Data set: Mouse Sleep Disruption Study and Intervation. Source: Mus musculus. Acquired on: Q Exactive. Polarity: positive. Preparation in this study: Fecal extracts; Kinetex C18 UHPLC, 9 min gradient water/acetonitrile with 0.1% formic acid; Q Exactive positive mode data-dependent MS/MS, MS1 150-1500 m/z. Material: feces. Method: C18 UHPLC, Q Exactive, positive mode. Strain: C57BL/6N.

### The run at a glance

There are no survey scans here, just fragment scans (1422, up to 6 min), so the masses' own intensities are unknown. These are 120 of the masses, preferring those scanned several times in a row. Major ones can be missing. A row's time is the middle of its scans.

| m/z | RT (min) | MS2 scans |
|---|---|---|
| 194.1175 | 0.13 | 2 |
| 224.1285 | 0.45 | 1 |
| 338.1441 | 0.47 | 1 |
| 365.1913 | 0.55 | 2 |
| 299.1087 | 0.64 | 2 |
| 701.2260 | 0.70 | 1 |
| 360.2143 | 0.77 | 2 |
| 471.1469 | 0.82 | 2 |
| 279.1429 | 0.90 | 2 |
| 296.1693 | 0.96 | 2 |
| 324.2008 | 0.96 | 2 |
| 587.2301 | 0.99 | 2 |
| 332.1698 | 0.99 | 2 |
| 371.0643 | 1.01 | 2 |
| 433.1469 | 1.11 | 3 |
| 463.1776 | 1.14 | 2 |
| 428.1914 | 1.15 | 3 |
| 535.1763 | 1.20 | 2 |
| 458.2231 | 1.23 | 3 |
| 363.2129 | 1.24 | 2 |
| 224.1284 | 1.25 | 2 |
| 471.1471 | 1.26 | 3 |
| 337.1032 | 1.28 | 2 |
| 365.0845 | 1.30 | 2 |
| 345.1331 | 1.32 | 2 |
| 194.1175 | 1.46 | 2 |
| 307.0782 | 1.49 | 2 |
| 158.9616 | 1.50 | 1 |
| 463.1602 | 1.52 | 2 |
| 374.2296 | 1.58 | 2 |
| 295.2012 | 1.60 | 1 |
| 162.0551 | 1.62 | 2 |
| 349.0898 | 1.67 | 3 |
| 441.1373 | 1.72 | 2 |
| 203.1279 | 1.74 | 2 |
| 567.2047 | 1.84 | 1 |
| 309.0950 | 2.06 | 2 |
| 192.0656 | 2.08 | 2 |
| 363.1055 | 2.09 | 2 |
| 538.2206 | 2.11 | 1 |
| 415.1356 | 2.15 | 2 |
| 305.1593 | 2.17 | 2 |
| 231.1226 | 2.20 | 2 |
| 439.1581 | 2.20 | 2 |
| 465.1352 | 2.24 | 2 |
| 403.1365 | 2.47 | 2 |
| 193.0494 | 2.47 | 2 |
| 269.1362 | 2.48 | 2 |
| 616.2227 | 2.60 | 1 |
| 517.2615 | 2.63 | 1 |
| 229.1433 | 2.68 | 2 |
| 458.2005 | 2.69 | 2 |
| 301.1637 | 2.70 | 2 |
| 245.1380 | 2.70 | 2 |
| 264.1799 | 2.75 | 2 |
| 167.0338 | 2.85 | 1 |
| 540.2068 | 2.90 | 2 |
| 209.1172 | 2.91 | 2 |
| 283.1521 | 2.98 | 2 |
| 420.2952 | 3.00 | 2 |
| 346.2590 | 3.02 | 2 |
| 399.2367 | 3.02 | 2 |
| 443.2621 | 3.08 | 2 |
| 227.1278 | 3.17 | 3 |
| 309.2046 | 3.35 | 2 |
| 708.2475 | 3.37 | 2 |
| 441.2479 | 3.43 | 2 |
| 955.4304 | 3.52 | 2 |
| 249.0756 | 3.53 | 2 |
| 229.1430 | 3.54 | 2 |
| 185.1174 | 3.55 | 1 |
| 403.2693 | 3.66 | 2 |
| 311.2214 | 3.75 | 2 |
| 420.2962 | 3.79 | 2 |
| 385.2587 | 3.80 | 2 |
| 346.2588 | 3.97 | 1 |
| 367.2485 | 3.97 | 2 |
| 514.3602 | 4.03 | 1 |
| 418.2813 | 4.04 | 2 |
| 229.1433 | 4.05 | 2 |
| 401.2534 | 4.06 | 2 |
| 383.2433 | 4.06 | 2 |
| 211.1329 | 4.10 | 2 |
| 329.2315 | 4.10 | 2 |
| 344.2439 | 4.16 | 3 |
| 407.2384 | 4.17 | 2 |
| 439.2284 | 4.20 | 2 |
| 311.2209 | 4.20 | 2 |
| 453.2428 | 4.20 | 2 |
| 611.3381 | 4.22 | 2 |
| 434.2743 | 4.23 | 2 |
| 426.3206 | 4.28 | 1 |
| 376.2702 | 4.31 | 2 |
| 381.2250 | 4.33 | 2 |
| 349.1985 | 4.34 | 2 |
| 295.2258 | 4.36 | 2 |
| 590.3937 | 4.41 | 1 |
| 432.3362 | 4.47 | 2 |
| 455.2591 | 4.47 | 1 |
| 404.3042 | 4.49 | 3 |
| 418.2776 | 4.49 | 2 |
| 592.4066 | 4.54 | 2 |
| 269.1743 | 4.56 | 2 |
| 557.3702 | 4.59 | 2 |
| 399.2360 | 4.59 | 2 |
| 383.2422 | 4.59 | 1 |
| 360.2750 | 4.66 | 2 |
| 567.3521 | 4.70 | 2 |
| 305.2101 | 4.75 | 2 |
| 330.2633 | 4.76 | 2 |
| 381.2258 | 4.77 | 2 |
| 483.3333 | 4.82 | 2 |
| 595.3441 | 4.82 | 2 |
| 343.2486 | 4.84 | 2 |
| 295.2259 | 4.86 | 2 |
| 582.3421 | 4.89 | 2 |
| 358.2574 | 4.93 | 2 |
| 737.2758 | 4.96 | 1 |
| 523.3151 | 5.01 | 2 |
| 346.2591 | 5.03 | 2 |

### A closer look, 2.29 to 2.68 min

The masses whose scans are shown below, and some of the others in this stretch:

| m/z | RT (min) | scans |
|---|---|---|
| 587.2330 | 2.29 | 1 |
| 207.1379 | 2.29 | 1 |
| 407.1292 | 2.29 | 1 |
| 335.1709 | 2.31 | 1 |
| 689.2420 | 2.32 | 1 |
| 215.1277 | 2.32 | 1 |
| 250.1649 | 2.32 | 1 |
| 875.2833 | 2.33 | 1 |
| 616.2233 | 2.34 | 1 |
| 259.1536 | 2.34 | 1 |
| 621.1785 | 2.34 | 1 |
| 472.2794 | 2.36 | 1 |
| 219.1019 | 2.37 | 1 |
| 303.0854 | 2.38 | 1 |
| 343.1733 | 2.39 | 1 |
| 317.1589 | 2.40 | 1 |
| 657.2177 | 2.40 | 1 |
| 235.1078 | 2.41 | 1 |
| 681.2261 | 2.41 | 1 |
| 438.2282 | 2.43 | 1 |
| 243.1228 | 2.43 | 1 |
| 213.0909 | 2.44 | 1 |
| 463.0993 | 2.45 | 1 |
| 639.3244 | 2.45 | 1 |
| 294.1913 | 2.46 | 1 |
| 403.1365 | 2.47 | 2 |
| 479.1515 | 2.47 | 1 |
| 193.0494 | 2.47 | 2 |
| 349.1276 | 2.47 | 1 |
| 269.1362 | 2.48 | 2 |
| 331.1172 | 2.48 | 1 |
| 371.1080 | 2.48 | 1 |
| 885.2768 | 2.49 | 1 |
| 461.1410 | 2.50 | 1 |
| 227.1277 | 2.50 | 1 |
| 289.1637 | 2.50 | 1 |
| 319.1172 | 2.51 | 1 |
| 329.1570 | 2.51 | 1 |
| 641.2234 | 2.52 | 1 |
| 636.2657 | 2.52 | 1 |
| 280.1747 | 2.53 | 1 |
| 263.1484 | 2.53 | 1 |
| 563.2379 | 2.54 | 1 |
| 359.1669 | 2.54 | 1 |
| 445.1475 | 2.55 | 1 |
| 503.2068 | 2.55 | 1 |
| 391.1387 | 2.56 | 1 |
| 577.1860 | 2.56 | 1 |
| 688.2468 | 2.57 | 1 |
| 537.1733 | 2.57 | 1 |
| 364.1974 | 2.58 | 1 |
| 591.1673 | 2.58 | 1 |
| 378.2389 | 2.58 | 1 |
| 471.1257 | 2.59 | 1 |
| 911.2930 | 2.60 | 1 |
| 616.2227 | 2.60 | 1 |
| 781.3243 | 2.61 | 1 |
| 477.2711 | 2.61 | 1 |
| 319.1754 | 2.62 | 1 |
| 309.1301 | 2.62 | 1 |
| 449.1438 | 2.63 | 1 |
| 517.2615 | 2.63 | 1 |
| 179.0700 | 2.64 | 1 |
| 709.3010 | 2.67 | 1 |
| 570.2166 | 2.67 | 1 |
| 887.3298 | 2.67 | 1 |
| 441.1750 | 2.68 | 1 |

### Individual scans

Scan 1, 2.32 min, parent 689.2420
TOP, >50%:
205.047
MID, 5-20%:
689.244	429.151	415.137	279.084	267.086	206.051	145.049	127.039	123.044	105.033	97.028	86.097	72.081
Fragments with one fitting formula: 86.097 C5H12N+, 72.081 C4H10N+. Ranked ion formulas (unconfirmed): C38H38N2NaO9+ 0.15.

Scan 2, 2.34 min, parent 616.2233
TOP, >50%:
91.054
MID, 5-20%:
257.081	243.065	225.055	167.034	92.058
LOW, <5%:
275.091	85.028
Ion C27H38NO15+, likely [M+NH4]+ of C27H34O15; structure open. Confidence 0.99. Likely class: Organooxygen compounds.
Peaks: 91.054 C7H7+; 167.034 C8H7O4+; 225.055 C14H9O3+; 243.065 C14H11O4+; 257.081 C15H13O4+

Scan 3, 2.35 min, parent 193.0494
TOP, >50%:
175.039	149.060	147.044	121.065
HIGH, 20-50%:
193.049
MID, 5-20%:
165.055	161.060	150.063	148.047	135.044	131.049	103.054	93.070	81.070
Best ion formula, uncertain: C10H9O4+. This spectrum alone may not be enough to confirm it. Confidence 0.83.
Peaks: 93.070 C7H9+ (C3O4 lost); 103.054 C8H7+ (C2H2O4 lost); 121.065 C8H9O+ (C2O3 lost); 131.049 C9H7O+ (CH2O3 lost); 135.044 C8H7O2+ (C2H2O2 lost); 147.044 C9H7O2+ (CH2O2 lost); 149.060 C9H9O2+ (CO2 lost); 165.055 C9H9O3+ (CO lost); 175.039 C10H7O3+ (H2O lost); 193.049 C10H9O4+ (precursor)

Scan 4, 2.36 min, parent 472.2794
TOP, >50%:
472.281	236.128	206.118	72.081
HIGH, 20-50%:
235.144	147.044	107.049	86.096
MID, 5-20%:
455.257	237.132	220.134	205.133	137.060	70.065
Ion C26H38N3O5+, likely [M+H]+ of C26H37N3O5; structure open. Confidence 0.92.
Peaks: 70.065 C4H8N+; 72.081 C4H10N+; 86.096 C5H12N+; 107.049 C7H7O+; 137.060 C8H9O2+; 147.044 C9H7O2+; 205.133 C12H17N2O+; 206.118 C12H16NO2+; 220.134 C13H18NO2+; 235.144 C13H19N2O2+; 236.128 C13H18NO3+; 455.257 C26H35N2O5+ (NH3 lost); 472.281 C26H38N3O5+ (precursor)
Candidates for C26H37N3O5 [M+H]+, with the chance of each: COc1cc(CCC(=O)NCCCN(CCCCN)C(=O)CCc2ccc(O)cc2)ccc1O (in silico), p=0.12; COc1cc(CCC(=O)N(CCCCN)CCCNC(=O)CCc2ccc(O)cc2)ccc1O (in silico), p=0.05; other, p=0.83

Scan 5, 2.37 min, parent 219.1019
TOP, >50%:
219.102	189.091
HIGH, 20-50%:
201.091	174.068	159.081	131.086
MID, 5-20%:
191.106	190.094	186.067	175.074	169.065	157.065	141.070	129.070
The ion is C13H15O3+. Confidence 1.00.
Peaks: 129.070 C10H9+ (C3H6O3 lost); 131.086 C10H11+ (C3H4O3 lost); 141.070 C11H9+ (C2H6O3 lost); 157.065 C11H9O+ (C2H6O2 lost); 159.081 C11H11O+ (C2H4O2 lost); 169.065 C12H9O+; 174.068 C11H10O2+•; 186.067 C12H10O2+•; 189.091 C12H13O2+ (CH2O lost); 191.106 C12H15O2+ (CO lost); 201.091 C13H13O2+ (H2O lost); 219.102 C13H15O3+ (precursor)

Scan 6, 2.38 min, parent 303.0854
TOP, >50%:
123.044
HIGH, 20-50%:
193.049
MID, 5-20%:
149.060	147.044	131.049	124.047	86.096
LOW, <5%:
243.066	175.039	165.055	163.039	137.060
Ion C16H15O6+, likely [M+H]+ of C16H14O6; structure open. Confidence 0.89.
Peaks: 123.044 C7H7O2+; 131.049 C9H7O+; 137.060 C8H9O2+; 147.044 C9H7O2+; 149.060 C9H9O2+; 175.039 C10H7O3+; 193.049 C10H9O4+; 243.066 C14H11O4+ (C2H4O2 lost)

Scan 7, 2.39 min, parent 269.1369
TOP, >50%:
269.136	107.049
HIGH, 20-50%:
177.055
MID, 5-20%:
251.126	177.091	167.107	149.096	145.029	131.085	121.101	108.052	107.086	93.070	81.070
Best ion formula, uncertain: C12H22NaO5+. This ion alone may not settle the call. Confidence 0.62.
Peaks: 81.070 C6H9+; 93.070 C7H9+; 107.049 C7H7O+; 107.086 C8H11+; 121.101 C9H13+; 131.085 C10H11+; 149.096 C10H13O+; 167.107 C10H15O2+; 177.091 C11H13O2+; 251.126 C12H20NaO4+ (H2O lost); 269.136 C12H22NaO5+ (precursor)

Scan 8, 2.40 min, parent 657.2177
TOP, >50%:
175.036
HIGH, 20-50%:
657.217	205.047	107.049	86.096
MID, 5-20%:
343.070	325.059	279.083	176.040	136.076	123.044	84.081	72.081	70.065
Fragments with one fitting formula: 136.076 C8H10NO+, 86.096 C5H12N+, 84.081 C5H10N+, 72.081 C4H10N+, 70.065 C4H8N+. Often a marker: 86.096 (leucine or isoleucine immonium), 70.065 (proline immonium); isomers are possible.

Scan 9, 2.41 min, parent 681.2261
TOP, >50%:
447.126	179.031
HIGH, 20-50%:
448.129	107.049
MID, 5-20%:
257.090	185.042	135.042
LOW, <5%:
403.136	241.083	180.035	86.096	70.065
Ranked ion formulas (unconfirmed): C32H38N2NaO13+ 0.08.

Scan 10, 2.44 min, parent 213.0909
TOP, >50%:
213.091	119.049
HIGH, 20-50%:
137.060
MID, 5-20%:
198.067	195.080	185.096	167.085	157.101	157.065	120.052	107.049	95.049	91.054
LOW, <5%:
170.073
The ion is C14H13O2+. Confidence 1.00.
Peaks: 91.054 C7H7+; 95.049 C6H7O+; 107.049 C7H7O+; 119.049 C8H7O+ (C6H6O lost); 137.060 C8H9O2+ (C6H4 lost); 157.065 C11H9O+ (C3H4O lost); 157.101 C12H13+ (C2O2 lost); 167.085 C13H11+ (CH2O2 lost); 185.096 C13H13O+ (CO lost); 195.080 C14H11O+ (H2O lost); 213.091 C14H13O2+ (precursor)

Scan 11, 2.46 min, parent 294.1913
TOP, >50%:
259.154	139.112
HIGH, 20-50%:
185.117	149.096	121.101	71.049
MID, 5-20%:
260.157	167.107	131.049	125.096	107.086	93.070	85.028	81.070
A weak lead: MG 10:1;O2, C13H24O6, [M+NH4]+. Confidence 0.63.
Peaks: 71.049 C4H7O+; 81.070 C6H9+; 85.028 C4H5O2+; 93.070 C7H9+; 107.086 C8H11+; 121.101 C9H13+; 125.096 C8H13O+; 131.049 C9H7O+; 139.112 C9H15O+; 149.096 C10H13O+; 167.107 C10H15O2+; 185.117 C10H17O3+; 259.154 C13H23O5+ (H2O + NH3 lost)

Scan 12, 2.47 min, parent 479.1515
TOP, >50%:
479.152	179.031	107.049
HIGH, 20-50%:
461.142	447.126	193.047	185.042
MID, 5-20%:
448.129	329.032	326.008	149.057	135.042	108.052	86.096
Ion C21H28NaO11+, likely [M+Na]+ of C21H28O11; structure open. Confidence 0.96.
Peaks: 107.049 C7H7O+; 135.042 C6H8NaO2+; 149.057 C7H10NaO2+; 179.031 C7H8NaO4+; 185.042 C6H10NaO5+; 193.047 C8H10NaO4+; 447.126 C20H24NaO10+ (CH4O lost); 461.142 C21H26NaO10+ (H2O lost); 479.152 C21H28NaO11+ (precursor)

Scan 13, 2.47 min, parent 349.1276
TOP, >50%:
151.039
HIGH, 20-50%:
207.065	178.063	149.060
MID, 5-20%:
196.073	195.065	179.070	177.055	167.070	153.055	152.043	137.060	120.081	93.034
Ion C18H21O7+, likely [M+H]+ of C18H20O7; structure open. Confidence 0.94.
Peaks: 93.034 C6H5O+; 137.060 C8H9O2+; 149.060 C9H9O2+; 151.039 C8H7O3+; 153.055 C8H9O3+; 167.070 C9H11O3+; 177.055 C10H9O3+; 178.063 C10H10O3+•; 179.070 C10H11O3+; 195.065 C10H11O4+; 196.073 C10H12O4+•; 207.065 C11H11O4+
Candidates for C18H20O7 [M+H]+, with the chance of each: COc1cc(C(=O)C(CO)Oc2c(OC)cccc2OC)ccc1O (in silico), p=0.09; COc1cc(C(=O)C(CO)Oc2ccc(CO)cc2OC)ccc1O (in silico), p=0.04; other, p=0.87

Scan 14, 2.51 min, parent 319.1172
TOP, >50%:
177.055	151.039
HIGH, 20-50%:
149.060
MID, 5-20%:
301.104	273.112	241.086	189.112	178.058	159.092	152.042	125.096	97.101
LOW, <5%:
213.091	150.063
Ion C17H19O6+, likely [M+H]+ of C17H18O6; structure open. Confidence 0.97.
Peaks: 97.101 C7H13+; 125.096 C8H13O+; 149.060 C9H9O2+; 151.039 C8H7O3+; 177.055 C10H9O3+; 213.091 C14H13O2+; 241.086 C15H13O3+ (C2H6O3 lost); 273.112 C16H17O4+ (CH2O2 lost)
Candidates for C17H18O6 [M+H]+, with the chance of each: COc1cc(C(=O)C(CO)c2ccc(O)c(OC)c2)ccc1O, p=0.31; Erone, COc1cc(C(=O)C(CO)Oc2ccccc2OC)ccc1O, p=0.18; COc1ccc(C(=O)C(O)Cc2ccc(O)c(OC)c2)c(O)c1, p=0.07; COc1ccc(O)c(C(=O)C(CO)c2ccc(OC)c(O)c2)c1, p=0.04; other, p=0.40

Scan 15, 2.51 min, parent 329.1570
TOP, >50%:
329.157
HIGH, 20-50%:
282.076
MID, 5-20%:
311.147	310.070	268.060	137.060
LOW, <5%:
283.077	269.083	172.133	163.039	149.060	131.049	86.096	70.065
Neutral losses: H2O to 311.147. Fragments with one fitting formula: 86.096 C5H12N+, 70.065 C4H8N+. Often a marker: 86.096 (leucine or isoleucine immonium), 70.065 (proline immonium); isomers are possible.

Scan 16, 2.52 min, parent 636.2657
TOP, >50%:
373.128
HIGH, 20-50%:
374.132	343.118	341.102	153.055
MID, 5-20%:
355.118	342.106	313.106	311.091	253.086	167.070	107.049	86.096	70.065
[M+NH4]+ of C31H38O13; a weak lead is COc1cc(C(O)C(CO)Oc2c(OC)cc(C3Oc4c(OC)cc(C(O)C(O)CO)cc4C3CO)cc2OC)ccc1O or something close to it. Confidence 0.52.
Peaks: 107.049 C7H7O+; 153.055 C8H9O3+; 167.070 C9H11O3+; 253.086 C16H13O3+; 311.091 C18H15O5+; 313.106 C18H17O5+; 341.102 C19H17O6+; 343.118 C19H19O6+; 355.118 C20H19O6+; 373.128 C20H21O7+
Candidates for C31H38O13 [M+NH4]+, with the chance of each: COc1cc(C(O)C(CO)Oc2c(OC)cc(C3Oc4c(OC)cc(C(O)C(O)CO)cc4C3CO)cc2OC)ccc1O, p=0.32; other, p=0.68

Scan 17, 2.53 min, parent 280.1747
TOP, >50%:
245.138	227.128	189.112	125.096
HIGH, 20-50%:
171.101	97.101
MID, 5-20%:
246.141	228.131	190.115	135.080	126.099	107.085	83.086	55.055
Ion C12H26NO6+, likely [M+NH4]+ of C12H22O6; structure open. Confidence 1.00.
Peaks: 55.055 C4H7+; 83.086 C6H11+; 97.101 C7H13+; 107.085 C8H11+; 125.096 C8H13O+; 135.080 C9H11O+; 171.101 C9H15O3+; 189.112 C9H17O4+ (C3H9NO2 lost); 227.128 C12H19O4+ (2 H2O + NH3 lost); 245.138 C12H21O5+ (H2O + NH3 lost)

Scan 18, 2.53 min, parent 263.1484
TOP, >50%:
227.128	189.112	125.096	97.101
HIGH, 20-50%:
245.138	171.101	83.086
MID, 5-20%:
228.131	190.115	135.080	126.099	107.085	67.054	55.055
Comes out with scan 17, and together they fit one molecule, C12H22O6, as [M+NH4]+ there and [M+H]+ here. Level 3: C12H22O6 | [M+H]+ | MG 9:1;O2 or isomer. The places of the oxygens and of any double bond are not determined.
Peaks: 55.055 C4H7+; 67.054 C5H7+; 83.086 C6H11+; 97.101 C7H13+; 107.085 C8H11+; 125.096 C8H13O+; 135.080 C9H11O+; 171.101 C9H15O3+ (C3H8O3 lost); 189.112 C9H17O4+ (C3H6O2 lost); 227.128 C12H19O4+ (2 H2O lost); 245.138 C12H21O5+ (H2O lost)

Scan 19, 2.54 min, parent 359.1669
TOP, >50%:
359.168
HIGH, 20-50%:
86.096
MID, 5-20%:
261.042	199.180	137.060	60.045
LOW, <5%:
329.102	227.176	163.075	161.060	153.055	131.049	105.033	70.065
Fragments with one fitting formula: 86.096 C5H12N+, 70.065 C4H8N+, 60.045 C2H6NO+. Often a marker: 86.096 (leucine or isoleucine immonium); isomers are possible.

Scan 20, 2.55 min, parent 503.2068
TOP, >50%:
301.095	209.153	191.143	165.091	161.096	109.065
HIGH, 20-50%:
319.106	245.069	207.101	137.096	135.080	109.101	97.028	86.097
Fragments with one fitting formula: 109.101 C8H13+, 86.097 C5H12N+. Often a marker: 86.097 (leucine or isoleucine immonium); isomers are possible.

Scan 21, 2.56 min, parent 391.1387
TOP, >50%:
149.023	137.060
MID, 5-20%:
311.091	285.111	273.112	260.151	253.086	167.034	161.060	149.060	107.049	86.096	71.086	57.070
Ion C20H23O8+, likely [M+H]+ of C20H22O8; structure open. Confidence 0.73.
Peaks: 57.070 C4H9+; 71.086 C5H11+; 107.049 C7H7O+; 137.060 C8H9O2+; 149.023 C8H5O3+; 149.060 C9H9O2+; 161.060 C10H9O2+; 167.034 C8H7O4+; 253.086 C16H13O3+; 273.112 C16H17O4+; 285.111 C17H17O4+; 311.091 C18H15O5+
Candidates for C20H22O8 [M+H]+, with the chance of each: COc1cc(C2Oc3c(OC)cc(C(=O)C(O)CO)cc3C2CO)ccc1O, p=0.13; other, p=0.87

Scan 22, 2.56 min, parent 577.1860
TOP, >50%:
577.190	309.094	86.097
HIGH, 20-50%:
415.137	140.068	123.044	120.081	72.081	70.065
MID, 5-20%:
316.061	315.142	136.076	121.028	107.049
Fragments with one fitting formula: 120.081 C8H10N+, 86.097 C5H12N+, 72.081 C4H10N+, 70.065 C4H8N+. Often a marker: 120.081 (phenylalanine immonium), 86.097 (leucine or isoleucine immonium), 70.065 (proline immonium); isomers are possible.

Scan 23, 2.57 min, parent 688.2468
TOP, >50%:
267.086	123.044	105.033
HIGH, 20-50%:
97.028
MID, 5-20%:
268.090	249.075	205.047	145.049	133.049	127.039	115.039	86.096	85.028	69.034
Best ion formula, uncertain: C30H42NO17+. Confidence 0.60.
Peaks: 69.034 C4H5O+; 85.028 C4H5O2+; 97.028 C5H5O2+; 105.033 C7H5O+; 115.039 C5H7O3+; 123.044 C7H7O2+; 127.039 C6H7O3+; 133.049 C5H9O4+; 145.049 C6H9O4+; 249.075 C13H13O5+; 267.086 C13H15O6+

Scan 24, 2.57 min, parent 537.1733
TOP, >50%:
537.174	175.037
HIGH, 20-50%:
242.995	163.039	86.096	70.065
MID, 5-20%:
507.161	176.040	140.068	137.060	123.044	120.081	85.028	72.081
Neutral losses: CH2O to 507.161. Fragments with one fitting formula: 120.081 C8H10N+, 86.096 C5H12N+, 85.028 C4H5O2+, 72.081 C4H10N+, 70.065 C4H8N+. Often a marker: 86.096 (leucine or isoleucine immonium), 70.065 (proline immonium); isomers are possible.

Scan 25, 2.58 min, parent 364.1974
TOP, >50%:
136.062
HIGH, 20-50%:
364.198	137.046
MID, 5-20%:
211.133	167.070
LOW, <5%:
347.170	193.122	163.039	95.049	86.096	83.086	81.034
Best ion formula, uncertain: C17H26N5O4+. Confidence 0.66.
Peaks: 86.096 C5H12N+; 136.062 C5H6N5+; 137.046 C5H5N4O+; 167.070 C9H11O3+; 193.122 C12H17O2+; 211.133 C12H19O3+; 347.170 C17H23N4O4+ (NH3 lost); 364.198 C17H26N5O4+ (precursor)

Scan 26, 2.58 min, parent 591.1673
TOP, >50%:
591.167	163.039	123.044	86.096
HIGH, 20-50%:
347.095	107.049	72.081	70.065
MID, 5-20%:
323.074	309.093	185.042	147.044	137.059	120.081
Fragments with one fitting formula: 120.081 C8H10N+, 86.096 C5H12N+, 72.081 C4H10N+, 70.065 C4H8N+. Often a marker: 120.081 (phenylalanine immonium), 86.096 (leucine or isoleucine immonium), 70.065 (proline immonium); isomers are possible.

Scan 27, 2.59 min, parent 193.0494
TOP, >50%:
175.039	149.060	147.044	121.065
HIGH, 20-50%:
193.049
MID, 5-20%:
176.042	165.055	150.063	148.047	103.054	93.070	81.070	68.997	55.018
Best ion formula, uncertain: C10H9O4+. This ion alone may not settle the call. Confidence 0.80.
Peaks: 55.018 C3H3O+; 68.997 C3HO2+; 93.070 C7H9+ (C3O4 lost); 103.054 C8H7+ (C2H2O4 lost); 121.065 C8H9O+ (C2O3 lost); 147.044 C9H7O2+ (CH2O2 lost); 149.060 C9H9O2+ (CO2 lost); 165.055 C9H9O3+ (CO lost); 175.039 C10H7O3+ (H2O lost); 193.049 C10H9O4+ (precursor)

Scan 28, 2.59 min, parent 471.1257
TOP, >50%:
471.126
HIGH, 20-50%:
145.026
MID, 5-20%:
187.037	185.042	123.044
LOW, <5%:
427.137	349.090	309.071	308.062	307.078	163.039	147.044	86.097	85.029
Neutral losses: CO2 to 427.137, C6H10O5 to 309.071. Fragments with one fitting formula: 86.097 C5H12N+, 85.029 C4H5O2+. Often a marker: 86.097 (leucine or isoleucine immonium); isomers are possible.

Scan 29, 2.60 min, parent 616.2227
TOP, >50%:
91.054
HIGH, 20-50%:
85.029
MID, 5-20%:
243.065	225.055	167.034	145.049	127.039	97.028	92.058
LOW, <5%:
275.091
Ion C27H38NO15+, likely [M+NH4]+ of C27H34O15; structure open. Confidence 0.98. Likely class: Organooxygen compounds.
Peaks: 85.029 C4H5O2+; 91.054 C7H7+; 97.028 C5H5O2+; 127.039 C6H7O3+; 145.049 C6H9O4+; 167.034 C8H7O4+; 225.055 C14H9O3+; 243.065 C14H11O4+

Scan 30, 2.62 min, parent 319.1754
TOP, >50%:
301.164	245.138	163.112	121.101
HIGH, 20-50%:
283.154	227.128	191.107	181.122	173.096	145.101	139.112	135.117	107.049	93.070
Ion C15H27O7+, likely [M+H]+ of C15H26O7; structure open. Confidence 0.98.
Peaks: 93.070 C7H9+; 107.049 C7H7O+; 121.101 C9H13+; 135.117 C10H15+; 139.112 C9H15O+; 145.101 C11H13+; 163.112 C11H15O+; 173.096 C12H13O+; 181.122 C11H17O2+; 191.107 C12H15O2+; 227.128 C12H19O4+ (C3H8O3 lost); 245.138 C12H21O5+ (C3H6O2 lost); 283.154 C15H23O5+ (2 H2O lost); 301.164 C15H25O6+ (H2O lost)

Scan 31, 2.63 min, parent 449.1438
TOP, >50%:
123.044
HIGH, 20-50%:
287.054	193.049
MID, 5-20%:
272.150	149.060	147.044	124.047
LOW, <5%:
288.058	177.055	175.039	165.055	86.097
Ion C22H25O10+, likely [M+H]+ of C22H24O10; structure open. Confidence 0.73.
Peaks: 123.044 C7H7O2+; 147.044 C9H7O2+; 149.060 C9H9O2+; 165.055 C9H9O3+; 193.049 C10H9O4+; 287.054 C15H11O6+

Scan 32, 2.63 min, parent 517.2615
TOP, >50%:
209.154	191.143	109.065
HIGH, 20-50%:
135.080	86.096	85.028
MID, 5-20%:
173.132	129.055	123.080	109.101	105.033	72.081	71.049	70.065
Fragments with one fitting formula: 173.132 C13H17+, 109.101 C8H13+, 86.096 C5H12N+, 85.028 C4H5O2+, 72.081 C4H10N+, 71.049 C4H7O+, 70.065 C4H8N+. Often a marker: 86.096 (leucine or isoleucine immonium); isomers are possible.

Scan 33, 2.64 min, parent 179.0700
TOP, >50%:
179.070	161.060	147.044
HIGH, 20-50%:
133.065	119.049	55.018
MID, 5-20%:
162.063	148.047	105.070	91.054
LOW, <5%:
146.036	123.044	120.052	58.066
Level 2: Coniferyl aldehyde | C10H10O3 | [M+H]+ | COc1cc(C=CC=O)ccc1O No standard was run, so an isomer is possible. Compound class: Benzenoids / Phenols.
Peaks: 55.018 C3H3O+; 91.054 C7H7+ benzyl/tropylium; 105.070 C8H9+ (C2H2O3 lost); 119.049 C8H7O+ (C2H4O2 lost); 123.044 C7H7O2+ from *c1ccc(O)c(OC)c1; 133.065 C9H9O+ (CH2O2 lost); 147.044 C9H7O2+ coumaroyl acylium; 161.060 C10H9O2+ (H2O lost); 179.070 C10H11O3+ (precursor)

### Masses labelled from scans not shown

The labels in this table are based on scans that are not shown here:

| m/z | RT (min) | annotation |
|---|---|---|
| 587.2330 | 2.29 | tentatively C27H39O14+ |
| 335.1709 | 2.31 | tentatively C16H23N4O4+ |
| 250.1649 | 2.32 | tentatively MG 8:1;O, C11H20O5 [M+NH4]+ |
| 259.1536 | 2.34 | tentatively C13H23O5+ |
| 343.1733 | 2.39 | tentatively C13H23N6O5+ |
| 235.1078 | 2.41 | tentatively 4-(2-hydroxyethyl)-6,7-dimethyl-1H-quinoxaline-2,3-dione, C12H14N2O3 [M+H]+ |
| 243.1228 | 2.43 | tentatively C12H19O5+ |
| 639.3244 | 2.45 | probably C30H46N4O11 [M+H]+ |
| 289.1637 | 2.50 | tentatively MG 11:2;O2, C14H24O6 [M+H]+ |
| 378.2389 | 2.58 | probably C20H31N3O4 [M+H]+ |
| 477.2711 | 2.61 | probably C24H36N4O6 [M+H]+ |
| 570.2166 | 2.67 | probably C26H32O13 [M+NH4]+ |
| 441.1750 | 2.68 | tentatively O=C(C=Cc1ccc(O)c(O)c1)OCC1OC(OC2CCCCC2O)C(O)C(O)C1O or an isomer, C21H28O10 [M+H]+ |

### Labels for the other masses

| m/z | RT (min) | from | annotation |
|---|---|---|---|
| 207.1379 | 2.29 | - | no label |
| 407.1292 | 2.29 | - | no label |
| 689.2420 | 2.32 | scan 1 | no label |
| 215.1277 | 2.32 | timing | probably [M+H-H2O]+ of the molecule that gives 250.1649 (tentatively MG 8:1;O) |
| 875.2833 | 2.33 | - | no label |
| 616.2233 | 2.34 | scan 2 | probably C27H34O15 [M+NH4]+ |
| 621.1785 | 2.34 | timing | probably [M+Na]+ of the molecule that gives 616.2233 (C27H34O15) |
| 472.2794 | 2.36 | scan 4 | probably C26H37N3O5 [M+H]+ |
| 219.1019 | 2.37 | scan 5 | C13H15O3+ |
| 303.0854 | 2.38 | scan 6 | probably C16H14O6 [M+H]+ |
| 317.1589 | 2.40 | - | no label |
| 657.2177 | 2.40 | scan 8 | no label |
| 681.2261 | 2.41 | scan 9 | no label |
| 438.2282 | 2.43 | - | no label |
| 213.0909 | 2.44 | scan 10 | C14H13O2+ |
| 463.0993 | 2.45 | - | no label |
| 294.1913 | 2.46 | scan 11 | tentatively MG 10:1;O2, C13H24O6 [M+NH4]+ |
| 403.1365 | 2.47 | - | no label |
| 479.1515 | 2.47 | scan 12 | probably C21H28O11 [M+Na]+ |
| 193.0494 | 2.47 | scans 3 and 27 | tentatively C10H9O4+ |
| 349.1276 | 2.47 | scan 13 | probably C18H20O7 [M+H]+ |
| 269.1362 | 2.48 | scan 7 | tentatively C12H22NaO5+ |
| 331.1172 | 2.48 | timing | probably [M+H-H2O]+ of the molecule that gives 349.1276 (C18H20O7) |
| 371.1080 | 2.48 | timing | probably [M+Na]+ of the molecule that gives 349.1276 (C18H20O7) |
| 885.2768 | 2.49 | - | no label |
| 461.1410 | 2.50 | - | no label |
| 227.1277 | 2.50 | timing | probably [M+H-2H2O]+ of the molecule that gives 263.1484 (tentatively MG 9:1;O2 or an isomer) |
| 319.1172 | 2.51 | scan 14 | probably C17H18O6 [M+H]+ |
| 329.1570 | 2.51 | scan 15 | no label |
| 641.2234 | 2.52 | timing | probably [M+Na]+ of the molecule that gives 636.2657 (C31H38O13) |
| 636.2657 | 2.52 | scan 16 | tentatively COc1cc(C(O)C(CO)Oc2c(OC)cc(C3Oc4c(OC)cc(C(O)C(O)CO)cc4C3CO)cc2OC)ccc1O or an isomer, C31H38O13 [M+NH4]+ |
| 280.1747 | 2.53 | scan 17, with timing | probably [M+NH4]+ of the molecule that gives 263.1484 (tentatively MG 9:1;O2 or an isomer) |
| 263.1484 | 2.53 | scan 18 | tentatively MG 9:1;O2 or an isomer, C12H22O6 [M+H]+ |
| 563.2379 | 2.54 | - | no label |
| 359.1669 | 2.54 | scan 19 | no label |
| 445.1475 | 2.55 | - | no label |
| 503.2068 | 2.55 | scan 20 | no label |
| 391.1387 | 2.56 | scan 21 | probably C20H22O8 [M+H]+ |
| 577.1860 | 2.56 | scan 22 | no label |
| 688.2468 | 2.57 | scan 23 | tentatively C30H42NO17+ |
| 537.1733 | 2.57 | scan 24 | no label |
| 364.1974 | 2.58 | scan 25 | tentatively C17H26N5O4+ |
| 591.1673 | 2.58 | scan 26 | no label |
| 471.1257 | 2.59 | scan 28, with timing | probably [M+Na]+ of the molecule that gives 449.1438 (C22H24O10) |
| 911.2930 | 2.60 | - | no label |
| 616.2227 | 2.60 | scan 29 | probably C27H34O15 [M+NH4]+ |
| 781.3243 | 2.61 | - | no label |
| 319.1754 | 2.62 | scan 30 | probably C15H26O7 [M+H]+ |
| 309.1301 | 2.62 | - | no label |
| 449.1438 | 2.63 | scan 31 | probably C22H24O10 [M+H]+ |
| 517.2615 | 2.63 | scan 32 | no label |
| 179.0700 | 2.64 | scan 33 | putatively Coniferyl aldehyde, C10H10O3 [M+H]+ |
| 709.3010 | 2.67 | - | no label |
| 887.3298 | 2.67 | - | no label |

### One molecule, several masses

- At 2.32 min, 2 masses probably come from one molecule, tentatively MG 8:1;O (C11H20O5): 250.1649 [M+NH4]+ and 215.1277 [M+H-H2O]+.
- At 2.34 min, 2 masses probably come from one molecule, C27H34O15: 616.2233 [M+NH4]+ and 621.1785 [M+Na]+.
- At 2.47 min, 3 masses probably come from one molecule, C18H20O7: 349.1276 [M+H]+, 371.1080 [M+Na]+ and 331.1172 [M+H-H2O]+.
- At 2.52 min, 2 masses probably come from one molecule, tentatively COc1cc(C(O)C(CO)Oc2c(OC)cc(C3Oc4c(OC)cc(C(O)C(O)CO)cc4C3CO)cc2OC)ccc1O or an isomer (C31H38O13): 636.2657 [M+NH4]+ and 641.2234 [M+Na]+.
- At 2.53 min, 3 masses probably come from one molecule, tentatively MG 9:1;O2 or an isomer (C12H22O6): 263.1484 [M+H]+, 280.1747 [M+NH4]+ and 227.1277 [M+H-2H2O]+.
- At 2.63 min, 2 masses probably come from one molecule, C22H24O10: 449.1438 [M+H]+ and 471.1257 [M+Na]+.